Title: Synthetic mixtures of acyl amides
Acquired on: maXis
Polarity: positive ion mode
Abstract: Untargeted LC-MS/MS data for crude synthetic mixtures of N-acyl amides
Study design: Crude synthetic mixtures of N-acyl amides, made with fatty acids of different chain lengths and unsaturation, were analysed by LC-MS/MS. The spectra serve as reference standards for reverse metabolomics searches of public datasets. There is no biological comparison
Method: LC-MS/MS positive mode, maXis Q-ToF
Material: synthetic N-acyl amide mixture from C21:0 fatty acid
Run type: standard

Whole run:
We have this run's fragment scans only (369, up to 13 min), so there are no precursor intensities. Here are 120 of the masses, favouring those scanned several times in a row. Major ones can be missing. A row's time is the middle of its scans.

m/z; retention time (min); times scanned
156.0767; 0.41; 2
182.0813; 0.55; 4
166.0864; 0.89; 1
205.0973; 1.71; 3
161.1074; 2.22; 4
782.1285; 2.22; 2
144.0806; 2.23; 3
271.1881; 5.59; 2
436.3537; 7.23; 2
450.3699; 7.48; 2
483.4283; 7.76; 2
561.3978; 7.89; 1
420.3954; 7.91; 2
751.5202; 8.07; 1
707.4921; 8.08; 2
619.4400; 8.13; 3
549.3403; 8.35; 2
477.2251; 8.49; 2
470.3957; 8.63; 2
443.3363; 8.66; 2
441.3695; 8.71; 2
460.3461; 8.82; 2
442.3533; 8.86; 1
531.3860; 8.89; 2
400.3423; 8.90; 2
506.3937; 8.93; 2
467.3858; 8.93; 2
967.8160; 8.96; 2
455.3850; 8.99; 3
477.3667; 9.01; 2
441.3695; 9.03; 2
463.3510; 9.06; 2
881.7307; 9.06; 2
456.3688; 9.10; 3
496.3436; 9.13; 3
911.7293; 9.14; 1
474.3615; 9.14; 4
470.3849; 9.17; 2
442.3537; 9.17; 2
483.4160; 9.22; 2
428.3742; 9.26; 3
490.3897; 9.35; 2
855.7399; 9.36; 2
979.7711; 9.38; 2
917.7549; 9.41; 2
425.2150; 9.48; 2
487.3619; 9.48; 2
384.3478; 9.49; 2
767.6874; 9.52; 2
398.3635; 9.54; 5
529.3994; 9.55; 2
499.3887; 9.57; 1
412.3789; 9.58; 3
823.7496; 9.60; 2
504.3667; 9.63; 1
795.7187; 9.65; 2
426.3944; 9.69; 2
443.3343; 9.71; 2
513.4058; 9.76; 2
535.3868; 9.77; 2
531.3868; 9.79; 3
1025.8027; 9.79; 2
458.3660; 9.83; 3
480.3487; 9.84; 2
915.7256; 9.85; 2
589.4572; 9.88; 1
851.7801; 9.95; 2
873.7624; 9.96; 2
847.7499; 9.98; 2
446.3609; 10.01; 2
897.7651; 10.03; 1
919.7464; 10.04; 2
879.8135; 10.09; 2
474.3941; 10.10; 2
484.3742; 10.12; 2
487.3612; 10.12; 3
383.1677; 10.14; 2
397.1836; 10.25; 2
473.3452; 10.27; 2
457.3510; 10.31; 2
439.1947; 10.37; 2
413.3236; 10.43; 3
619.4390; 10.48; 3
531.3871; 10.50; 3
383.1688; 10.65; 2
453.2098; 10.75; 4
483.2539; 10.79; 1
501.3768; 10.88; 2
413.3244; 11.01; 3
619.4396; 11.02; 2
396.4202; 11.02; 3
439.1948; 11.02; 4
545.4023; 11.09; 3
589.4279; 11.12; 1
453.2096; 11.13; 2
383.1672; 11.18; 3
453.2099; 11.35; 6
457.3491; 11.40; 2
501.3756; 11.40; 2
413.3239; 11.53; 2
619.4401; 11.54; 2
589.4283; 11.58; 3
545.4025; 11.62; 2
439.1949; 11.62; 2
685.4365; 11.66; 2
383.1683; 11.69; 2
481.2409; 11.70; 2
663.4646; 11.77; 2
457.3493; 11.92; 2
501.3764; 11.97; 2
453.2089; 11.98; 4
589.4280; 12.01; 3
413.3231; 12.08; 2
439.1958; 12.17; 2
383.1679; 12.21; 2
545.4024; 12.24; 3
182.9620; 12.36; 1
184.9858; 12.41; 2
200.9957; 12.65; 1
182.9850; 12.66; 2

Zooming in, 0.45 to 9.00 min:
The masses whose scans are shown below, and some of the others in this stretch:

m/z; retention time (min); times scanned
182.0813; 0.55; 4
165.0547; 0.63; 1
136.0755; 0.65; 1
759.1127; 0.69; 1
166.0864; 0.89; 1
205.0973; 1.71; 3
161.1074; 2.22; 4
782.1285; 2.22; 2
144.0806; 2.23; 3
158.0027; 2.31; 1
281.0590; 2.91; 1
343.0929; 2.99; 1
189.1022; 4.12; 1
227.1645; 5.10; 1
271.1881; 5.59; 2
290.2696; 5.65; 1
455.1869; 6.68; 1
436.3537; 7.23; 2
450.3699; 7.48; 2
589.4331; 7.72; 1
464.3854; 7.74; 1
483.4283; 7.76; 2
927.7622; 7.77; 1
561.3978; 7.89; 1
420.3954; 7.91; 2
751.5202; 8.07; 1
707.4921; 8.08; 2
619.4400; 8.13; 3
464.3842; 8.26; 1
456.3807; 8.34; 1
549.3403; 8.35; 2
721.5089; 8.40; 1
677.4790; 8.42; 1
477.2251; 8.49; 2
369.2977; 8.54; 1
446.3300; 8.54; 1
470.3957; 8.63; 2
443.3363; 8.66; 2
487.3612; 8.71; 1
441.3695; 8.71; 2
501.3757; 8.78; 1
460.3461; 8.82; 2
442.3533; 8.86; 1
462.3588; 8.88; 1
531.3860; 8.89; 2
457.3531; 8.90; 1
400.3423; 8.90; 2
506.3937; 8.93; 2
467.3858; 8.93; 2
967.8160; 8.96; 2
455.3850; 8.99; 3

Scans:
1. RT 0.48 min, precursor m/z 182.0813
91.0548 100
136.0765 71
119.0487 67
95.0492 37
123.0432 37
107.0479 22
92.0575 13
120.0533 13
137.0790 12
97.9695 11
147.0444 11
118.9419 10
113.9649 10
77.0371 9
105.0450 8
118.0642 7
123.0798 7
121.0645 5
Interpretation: Likely Tyrosine, NC(Cc1ccc(O)cc1)C(=O)O (C9H11NO3, [M+H]+). Confidence 0.89. Class: Carboxylic acids and derivatives.
Ranked candidates for C9H11NO3 [M+H]+: 0.89 Tyrosine, NC(Cc1ccc(O)cc1)C(=O)O | 0.11 not listed
Assigned peaks: m/z 147.0444 C9H7O2+ (H2O + NH3 lost) | m/z 136.0765 C8H10NO+ tyrosine immonium | m/z 123.0798 C8H11O+ (CHNO2 lost) | m/z 121.0645 C8H9O+ (CH3NO2 lost) | m/z 119.0487 C8H7O+ (CH5NO2 lost) | m/z 118.0642 C8H8N+ (CH2O2 + H2O lost) | m/z 95.0492 C6H7O+ (C3H5NO2 lost) | m/z 91.0548 C7H7+ benzyl/tropylium

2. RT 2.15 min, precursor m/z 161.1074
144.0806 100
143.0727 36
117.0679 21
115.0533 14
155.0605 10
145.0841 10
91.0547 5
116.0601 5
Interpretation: Likely Tryptamine, NCCc1c[nH]c2ccccc12 (C10H12N2, [M+H]+). Confidence 0.83. Class: Indoles and derivatives.
Ranked candidates for C10H12N2 [M+H]+: 0.83 Tryptamine, NCCc1c[nH]c2ccccc12 | 0.17 not listed
Assigned peaks: m/z 144.0806 C10H10N+ (NH3 lost) | m/z 143.0727 C10H9N+• | m/z 115.0533 C9H7+ (CH6N2 lost) | m/z 91.0547 C7H7+ (C3H6N2 lost)

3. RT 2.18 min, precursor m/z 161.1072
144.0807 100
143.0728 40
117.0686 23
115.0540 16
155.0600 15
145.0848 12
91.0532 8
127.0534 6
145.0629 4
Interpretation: Likely Tryptamine, NCCc1c[nH]c2ccccc12 (C10H12N2, [M+H]+). Confidence 0.83. Class: Indoles and derivatives.
Ranked candidates for C10H12N2 [M+H]+: 0.83 Tryptamine, NCCc1c[nH]c2ccccc12 | 0.17 not listed
Assigned peaks: m/z 144.0807 C10H10N+ (NH3 lost) | m/z 143.0728 C10H9N+• | m/z 115.0540 C9H7+ (CH6N2 lost) | m/z 91.0532 C7H7+ (C3H6N2 lost)

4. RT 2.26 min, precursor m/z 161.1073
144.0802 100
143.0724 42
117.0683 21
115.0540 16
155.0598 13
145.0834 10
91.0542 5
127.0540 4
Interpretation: Likely Tryptamine, NCCc1c[nH]c2ccccc12 (C10H12N2, [M+H]+). Confidence 0.83. Class: Indoles and derivatives.
Ranked candidates for C10H12N2 [M+H]+: 0.83 Tryptamine, NCCc1c[nH]c2ccccc12 | 0.17 not listed
Assigned peaks: m/z 144.0802 C10H10N+ (NH3 lost) | m/z 143.0724 C10H9N+• | m/z 115.0540 C9H7+ (CH6N2 lost) | m/z 91.0542 C7H7+ (C3H6N2 lost)

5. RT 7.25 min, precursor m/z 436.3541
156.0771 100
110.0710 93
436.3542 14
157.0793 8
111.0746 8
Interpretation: C25H45N3O3, seen as [M+H]+. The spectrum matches His-C19:0, CCCCCCCCCCCCCCCCCCC(=O)NC(Cc1ncc[nH]1)C(=O)O (MSI level 2). The spectrum does not place double bonds or branches.
Assigned peaks: m/z 436.3542 precursor | m/z 156.0771 C6H10N3O2+ | m/z 110.0710 C5H8N3+

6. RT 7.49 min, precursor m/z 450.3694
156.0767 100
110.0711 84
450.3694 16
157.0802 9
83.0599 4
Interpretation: Putatively His-C20:0 (C26H47N3O3, [M+H]+): CCCCCCCCCCCCCCCCCCCC(=O)NC(Cc1ncc[nH]1)C(=O)O Chain, branch and double-bond positions are not determined.
Assigned peaks: m/z 450.3694 precursor | m/z 156.0767 C6H10N3O2+ | m/z 110.0711 C5H8N3+ | m/z 83.0599 C4H7N2+

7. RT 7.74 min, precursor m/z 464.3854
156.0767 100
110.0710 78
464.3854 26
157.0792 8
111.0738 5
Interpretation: Putatively His-C21:0 (C27H49N3O3, [M+H]+): C(CCCCCCCCC)CCCCCCCCCCC(=O)NC(Cc1ncc[nH]1)C(=O)O Chain isomers are possible.
Assigned peaks: m/z 464.3854 precursor | m/z 156.0767 C6H10N3O2+ | m/z 110.0710 C5H8N3+

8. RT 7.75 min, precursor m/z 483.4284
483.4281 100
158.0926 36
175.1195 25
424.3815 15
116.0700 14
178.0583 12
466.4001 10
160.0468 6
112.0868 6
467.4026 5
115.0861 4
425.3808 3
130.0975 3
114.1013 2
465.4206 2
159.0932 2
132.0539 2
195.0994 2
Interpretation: Likely formula C27H54N4O3 ([M+H]+, ion C27H55N4O3+). Confidence 0.98. Class: Carboxylic acids and derivatives.
Ranked candidates for C27H54N4O3 [M+H]+: 0.11 CCCCCCCCCCCCCCCCCCCCC(=O)NC(CCCNC(=N)N)C(=O)O (in silico) | 0.89 not listed
Assigned peaks: m/z 483.4281 precursor | m/z 466.4001 C27H52N3O3+ (NH3 lost) | m/z 175.1195 C6H15N4O2+ | m/z 158.0926 C6H12N3O2+ | m/z 130.0975 C5H12N3O+ | m/z 116.0700 C5H10NO2+ | m/z 115.0861 C5H11N2O+ | m/z 112.0868 C5H10N3+

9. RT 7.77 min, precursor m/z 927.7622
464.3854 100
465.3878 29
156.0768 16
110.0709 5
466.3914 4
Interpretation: Elutes with scan 7, and the two masses fit one molecule, C27H49N3O3, as [M+H]+ there and [2M+H]+ here. Likely His-C21:0, CCCCCCCCCCCCCCCCCCCCC(=O)NC(Cc1ncc[nH]1)C(=O)O or a close isomer (C27H49N3O3, [2M+H]+). Confidence 0.75. Class: Carboxylic acids and derivatives. This ion alone may not settle the call.
Assigned peaks: m/z 156.0768 C6H10N3O2+ | m/z 110.0709 C5H8N3+

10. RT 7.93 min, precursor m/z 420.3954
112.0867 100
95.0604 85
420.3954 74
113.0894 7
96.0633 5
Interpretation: Likely formula C26H49N3O ([M+H]+, ion C26H50N3O+). Confidence 1.00.
Ranked candidates for C26H49N3O [M+H]+: 0.13 histamine-C21:0, CCCCCCCCCCCCCCCCCCCCC(=O)NCCc1ncc[nH]1 | 0.87 not listed
Assigned peaks: m/z 420.3954 precursor | m/z 112.0867 C5H10N3+ | m/z 95.0604 C5H7N2+

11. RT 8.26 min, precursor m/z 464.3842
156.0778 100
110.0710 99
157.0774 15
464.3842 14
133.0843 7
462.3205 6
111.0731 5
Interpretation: Likely His-C21:0, CCCCCCCCCCCCCCCCCCCCC(=O)NC(Cc1ncc[nH]1)C(=O)O or a close isomer (C27H49N3O3, [M+H]+). Confidence 0.85.
Ranked candidates for C27H49N3O3 [M+H]+: 0.12 His-C21:0, CCCCCCCCCCCCCCCCCCCCC(=O)NC(Cc1ncc[nH]1)C(=O)O | 0.88 not listed
Assigned peaks: m/z 464.3842 precursor | m/z 110.0710 C5H8N3+

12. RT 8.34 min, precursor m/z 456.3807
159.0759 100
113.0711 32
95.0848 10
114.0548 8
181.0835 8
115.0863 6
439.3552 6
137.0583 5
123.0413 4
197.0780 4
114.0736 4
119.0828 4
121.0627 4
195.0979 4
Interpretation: C25H49N3O4, [M+H]+: Citrulline-C19:0 or an isomer (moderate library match). CCCCCCCCCCCCCCCCCCC(=O)NC(CCCNC(N)=O)C(=O)O Branching and double-bond position are not determined by this spectrum.
Assigned peaks: m/z 159.0759 C6H11N2O3+ | m/z 115.0863 C5H11N2O+ | m/z 114.0548 C5H8NO2+ | m/z 113.0711 C5H9N2O+ | m/z 95.0848 C7H11+

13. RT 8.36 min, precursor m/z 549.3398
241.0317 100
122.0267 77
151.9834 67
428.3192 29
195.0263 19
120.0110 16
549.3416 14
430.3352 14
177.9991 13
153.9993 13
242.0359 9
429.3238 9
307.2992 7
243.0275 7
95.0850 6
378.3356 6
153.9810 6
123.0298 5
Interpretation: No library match. Candidate ion formulas, none certain: C27H53N2O5S2+ 0.16. Small ions: 95.0850 C7H11+.

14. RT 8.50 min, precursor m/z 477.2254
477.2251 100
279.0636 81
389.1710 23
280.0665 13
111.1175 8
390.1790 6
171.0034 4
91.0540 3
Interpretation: The ion is C27H34NaO6+.

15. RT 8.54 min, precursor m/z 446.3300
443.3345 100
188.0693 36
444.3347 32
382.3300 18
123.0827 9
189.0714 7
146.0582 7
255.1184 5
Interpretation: The ion is C24H48NO4S+. A better scan would help confirm this. Some main peaks are unassigned, so the spectrum may be mixed.

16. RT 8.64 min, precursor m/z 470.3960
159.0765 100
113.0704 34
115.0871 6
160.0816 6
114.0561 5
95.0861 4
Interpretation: Likely formula C26H51N3O4 ([M+H]+, ion C26H52N3O4+). Confidence 0.98. Class: Carboxylic acids and derivatives.
Ranked candidates for C26H51N3O4 [M+H]+: 0.11 Citrulline-C20:0, CCCCCCCCCCCCCCCCCCCC(=O)NC(CCCNC(N)=O)C(=O)O (in silico) | 0.89 not listed
Assigned peaks: m/z 159.0765 C6H11N2O3+ | m/z 115.0871 C5H11N2O+ | m/z 113.0704 C5H9N2O+ | m/z 95.0861 C7H11+

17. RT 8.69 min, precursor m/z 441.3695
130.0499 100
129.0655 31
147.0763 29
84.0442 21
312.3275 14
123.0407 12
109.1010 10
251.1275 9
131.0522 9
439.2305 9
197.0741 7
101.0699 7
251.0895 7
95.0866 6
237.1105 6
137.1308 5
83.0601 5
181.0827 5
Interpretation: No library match. No confident formula. Small ions: 147.0763 C5H11N2O3+, 130.0499 C5H8NO3+, 129.0655 C5H9N2O2+, 109.1010 C8H13+, 84.0442 C4H6NO+, 83.0601 C4H7N2+. Often a marker: 84.0442 (glutamate or glutamine fragment); isomers are possible.

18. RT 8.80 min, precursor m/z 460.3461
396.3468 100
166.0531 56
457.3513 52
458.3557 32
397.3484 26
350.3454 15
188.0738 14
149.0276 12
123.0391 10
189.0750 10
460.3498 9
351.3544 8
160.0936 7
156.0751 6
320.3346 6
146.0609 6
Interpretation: Best ion formula, uncertain: C25H50NO4S+. This ion alone may not settle the call. Confidence 0.73.
Assigned peaks: m/z 460.3498 precursor | m/z 396.3468 C24H46NO3+ (CH4OS lost) | m/z 188.0738 C8H14NO2S+ | m/z 166.0531 C5H12NO3S+

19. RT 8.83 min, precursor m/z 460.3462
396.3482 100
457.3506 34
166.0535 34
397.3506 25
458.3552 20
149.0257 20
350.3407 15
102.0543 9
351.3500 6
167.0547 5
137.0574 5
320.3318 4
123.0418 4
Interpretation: Likely formula C25H49NO4S ([M+H]+, ion C25H50NO4S+).

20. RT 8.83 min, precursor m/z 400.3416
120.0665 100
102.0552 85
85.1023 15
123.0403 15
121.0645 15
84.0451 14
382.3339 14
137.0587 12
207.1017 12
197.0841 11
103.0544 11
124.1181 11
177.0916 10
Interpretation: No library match. No confident formula. Small ions: 121.0645 C8H9O+, 103.0544 C8H7+, 102.0552 C4H8NO2+.

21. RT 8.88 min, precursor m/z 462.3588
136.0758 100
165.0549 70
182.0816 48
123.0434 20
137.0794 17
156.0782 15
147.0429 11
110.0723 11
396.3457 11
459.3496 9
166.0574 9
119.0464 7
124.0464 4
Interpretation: Likely formula C28H47NO4 ([M+H]+, ion C28H48NO4+). Confidence 0.97. Class: Carboxylic acids and derivatives.
Ranked candidates for C28H47NO4 [M+H]+: 0.12 3-(4-hydroxyphenyl)-2-(nonadecanoylamino)propanoic acid, CCCCCCCCCCCCCCCCCCC(=O)NC(Cc1ccc(O)cc1)C(=O)O (in silico) | 0.88 not listed
Assigned peaks: m/z 396.3457 C24H46NO3+ (C4H2O lost) | m/z 182.0816 C9H12NO3+ | m/z 165.0549 C9H9O3+ | m/z 147.0429 C9H7O2+ | m/z 136.0758 C8H10NO+

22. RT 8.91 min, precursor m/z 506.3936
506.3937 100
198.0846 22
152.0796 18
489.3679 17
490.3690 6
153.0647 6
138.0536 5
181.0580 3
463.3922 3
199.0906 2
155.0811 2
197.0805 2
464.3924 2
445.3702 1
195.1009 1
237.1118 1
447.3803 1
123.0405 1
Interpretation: Likely formula C27H53N3O4 ([M+Na]+, ion C27H53N3NaO4+). Confidence 0.87. Class: Carboxylic acids and derivatives.
Ranked candidates for C27H53N3O4 [M+Na]+: 0.19 Citrulline-C21:0, CCCCCCCCCCCCCCCCCCCCC(=O)NC(CCCNC(N)=O)C(=O)O (in silico) | 0.81 not listed
Assigned peaks: m/z 506.3937 precursor | m/z 237.1118 C13H17O4+ | m/z 198.0846 C6H13N3NaO3+ | m/z 197.0805 C10H13O4+ | m/z 195.1009 C11H15O3+ | m/z 181.0580 C6H10N2NaO3+ | m/z 155.0811 C7H11N2O2+ | m/z 153.0647 C7H9N2O2+ | m/z 152.0796 C5H11N3NaO+

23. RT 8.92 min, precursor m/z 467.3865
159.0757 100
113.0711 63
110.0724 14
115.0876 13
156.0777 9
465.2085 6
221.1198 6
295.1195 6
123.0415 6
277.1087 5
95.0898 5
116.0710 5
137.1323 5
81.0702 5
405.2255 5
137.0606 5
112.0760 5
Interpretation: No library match. Candidate ion formulas, none certain: C27H51N2O4+ 0.20. Small ions: 159.0757 C6H11N2O3+, 113.0711 C5H9N2O+.

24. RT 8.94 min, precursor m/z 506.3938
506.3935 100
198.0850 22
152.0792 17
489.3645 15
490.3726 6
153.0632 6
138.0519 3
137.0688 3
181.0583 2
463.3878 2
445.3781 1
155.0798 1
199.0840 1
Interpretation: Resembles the [M+Na]+ spectrum of Citrulline-C15:0 (CCCCCCCCCCCCCCC(=O)NC(CCCNC(N)=O)C(=O)O, m/z 422.2989); the precursor differs by +C6H12. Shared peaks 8, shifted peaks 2. Formula C27H53N3O4, [M+Na]+. Treat the relationship as a lead only.
Assigned peaks: m/z 506.3935 precursor | m/z 489.3645 C27H50N2NaO4+ (NH3 lost) | m/z 463.3878 C26H52N2NaO3+ (HNCO lost) | m/z 198.0850 C6H13N3NaO3+ | m/z 181.0583 C6H10N2NaO3+ | m/z 155.0798 C5H12N2NaO2+ | m/z 153.0632 C5H10N2NaO2+ | m/z 152.0792 C5H11N3NaO+ | m/z 138.0519 C5H9NNaO2+ | m/z 137.0688 C5H10N2NaO+

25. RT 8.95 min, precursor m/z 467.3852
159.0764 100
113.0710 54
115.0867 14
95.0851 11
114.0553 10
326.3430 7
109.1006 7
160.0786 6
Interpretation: Tentatively the lipid FA 23:1 amide of asparagine (C27H50N2O4, [M+H]+). A better scan would help confirm this. Confidence 0.51.
Assigned peaks: m/z 159.0764 C6H11N2O3+ | m/z 115.0867 C5H11N2O+ | m/z 114.0553 C5H8NO2+ | m/z 113.0710 C5H9N2O+ | m/z 109.1006 C8H13+ | m/z 95.0851 C7H11+

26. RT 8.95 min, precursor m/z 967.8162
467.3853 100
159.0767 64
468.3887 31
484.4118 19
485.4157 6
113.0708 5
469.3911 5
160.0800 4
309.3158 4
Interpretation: Likely formula C27H53N3O4 ([2M+H]+, ion C54H107N6O8+). This ion alone may not settle the call. Confidence 0.77.
Assigned peaks: m/z 309.3158 C21H41O+ | m/z 159.0767 C6H11N2O3+ | m/z 113.0708 C5H9N2O+

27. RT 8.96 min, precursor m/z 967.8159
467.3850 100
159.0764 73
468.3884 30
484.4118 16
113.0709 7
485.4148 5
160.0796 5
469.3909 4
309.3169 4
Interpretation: Likely formula C27H53N3O4 ([2M+H]+, ion C54H107N6O8+). This ion alone may not settle the call. Confidence 0.77.
Assigned peaks: m/z 159.0764 C6H11N2O3+ | m/z 113.0709 C5H9N2O+

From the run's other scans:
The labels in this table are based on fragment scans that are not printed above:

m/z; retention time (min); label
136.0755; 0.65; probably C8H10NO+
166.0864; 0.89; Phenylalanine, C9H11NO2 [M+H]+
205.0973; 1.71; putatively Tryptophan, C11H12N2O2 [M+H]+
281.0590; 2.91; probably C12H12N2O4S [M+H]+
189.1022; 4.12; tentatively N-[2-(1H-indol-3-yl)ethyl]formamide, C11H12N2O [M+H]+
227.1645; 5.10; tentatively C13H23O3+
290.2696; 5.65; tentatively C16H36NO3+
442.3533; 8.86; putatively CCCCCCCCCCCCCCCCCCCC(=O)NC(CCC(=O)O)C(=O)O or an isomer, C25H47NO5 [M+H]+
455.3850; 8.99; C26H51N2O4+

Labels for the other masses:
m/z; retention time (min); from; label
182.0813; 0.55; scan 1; likely Tyrosine, C9H11NO3 [M+H]+
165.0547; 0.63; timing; probably [M+H-NH3]+ of the molecule that gives 182.0813 (likely Tyrosine)
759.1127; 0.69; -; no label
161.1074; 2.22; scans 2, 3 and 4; likely Tryptamine, C10H12N2 [M+H]+
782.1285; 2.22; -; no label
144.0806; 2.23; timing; probably [M+H-NH3]+ of the molecule that gives 161.1074 (likely Tryptamine)
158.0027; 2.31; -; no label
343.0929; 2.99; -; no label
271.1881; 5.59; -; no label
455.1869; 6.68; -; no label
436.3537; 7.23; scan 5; putatively His-C19:0 or an isomer, C25H45N3O3 [M+H]+
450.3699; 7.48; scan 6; putatively His-C20:0 or an isomer, C26H47N3O3 [M+H]+
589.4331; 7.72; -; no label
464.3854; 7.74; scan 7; putatively His-C21:0 or an isomer, C27H49N3O3 [M+H]+
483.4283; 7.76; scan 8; probably C27H54N4O3 [M+H]+
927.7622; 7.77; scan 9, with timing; probably [2M+H]+ of the molecule that gives 464.3854 (putatively His-C21:0 or an isomer)
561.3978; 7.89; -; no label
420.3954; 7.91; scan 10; probably C26H49N3O [M+H]+
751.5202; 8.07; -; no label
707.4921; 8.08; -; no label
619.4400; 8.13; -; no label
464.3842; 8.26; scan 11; likely His-C21:0 or an isomer, C27H49N3O3 [M+H]+
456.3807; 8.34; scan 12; tentatively Citrulline-C19:0 or an isomer, C25H49N3O4 [M+H]+
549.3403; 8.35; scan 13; no label
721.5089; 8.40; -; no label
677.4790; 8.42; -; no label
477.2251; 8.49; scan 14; probably C27H34NaO6+
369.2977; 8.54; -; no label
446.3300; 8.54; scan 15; probably C24H48NO4S+ (the spectrum may be mixed)
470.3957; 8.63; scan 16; probably C26H51N3O4 [M+H]+
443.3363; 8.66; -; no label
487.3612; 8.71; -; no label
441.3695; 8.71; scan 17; no label
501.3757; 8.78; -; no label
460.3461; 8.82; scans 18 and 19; probably C25H49NO4S [M+H]+
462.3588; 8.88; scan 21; probably C28H47NO4 [M+H]+
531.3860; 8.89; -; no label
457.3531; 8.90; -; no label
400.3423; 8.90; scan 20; no label
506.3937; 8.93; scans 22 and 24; probably C27H53N3O4 [M+Na]+
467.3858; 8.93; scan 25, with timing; tentatively FA 23:1 amide of asparagine, C27H50N2O4 [M+H]+, though it may just be [M+H-NH3]+ of the molecule that gives 967.8160 (C27H53N3O4)
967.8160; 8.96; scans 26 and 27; probably C27H53N3O4 [2M+H]+

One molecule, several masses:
- At 0.55 min, 2 masses probably come from one molecule, likely Tyrosine (C9H11NO3): 182.0813 [M+H]+ and 165.0547 [M+H-NH3]+.
- At 2.22 min, 2 masses probably come from one molecule, likely Tryptamine (C10H12N2): 161.1074 [M+H]+ and 144.0806 [M+H-NH3]+.
- At 7.74 min, 2 masses probably come from one molecule, putatively His-C21:0 or an isomer (C27H49N3O3): 464.3854 [M+H]+ and 927.7622 [2M+H]+.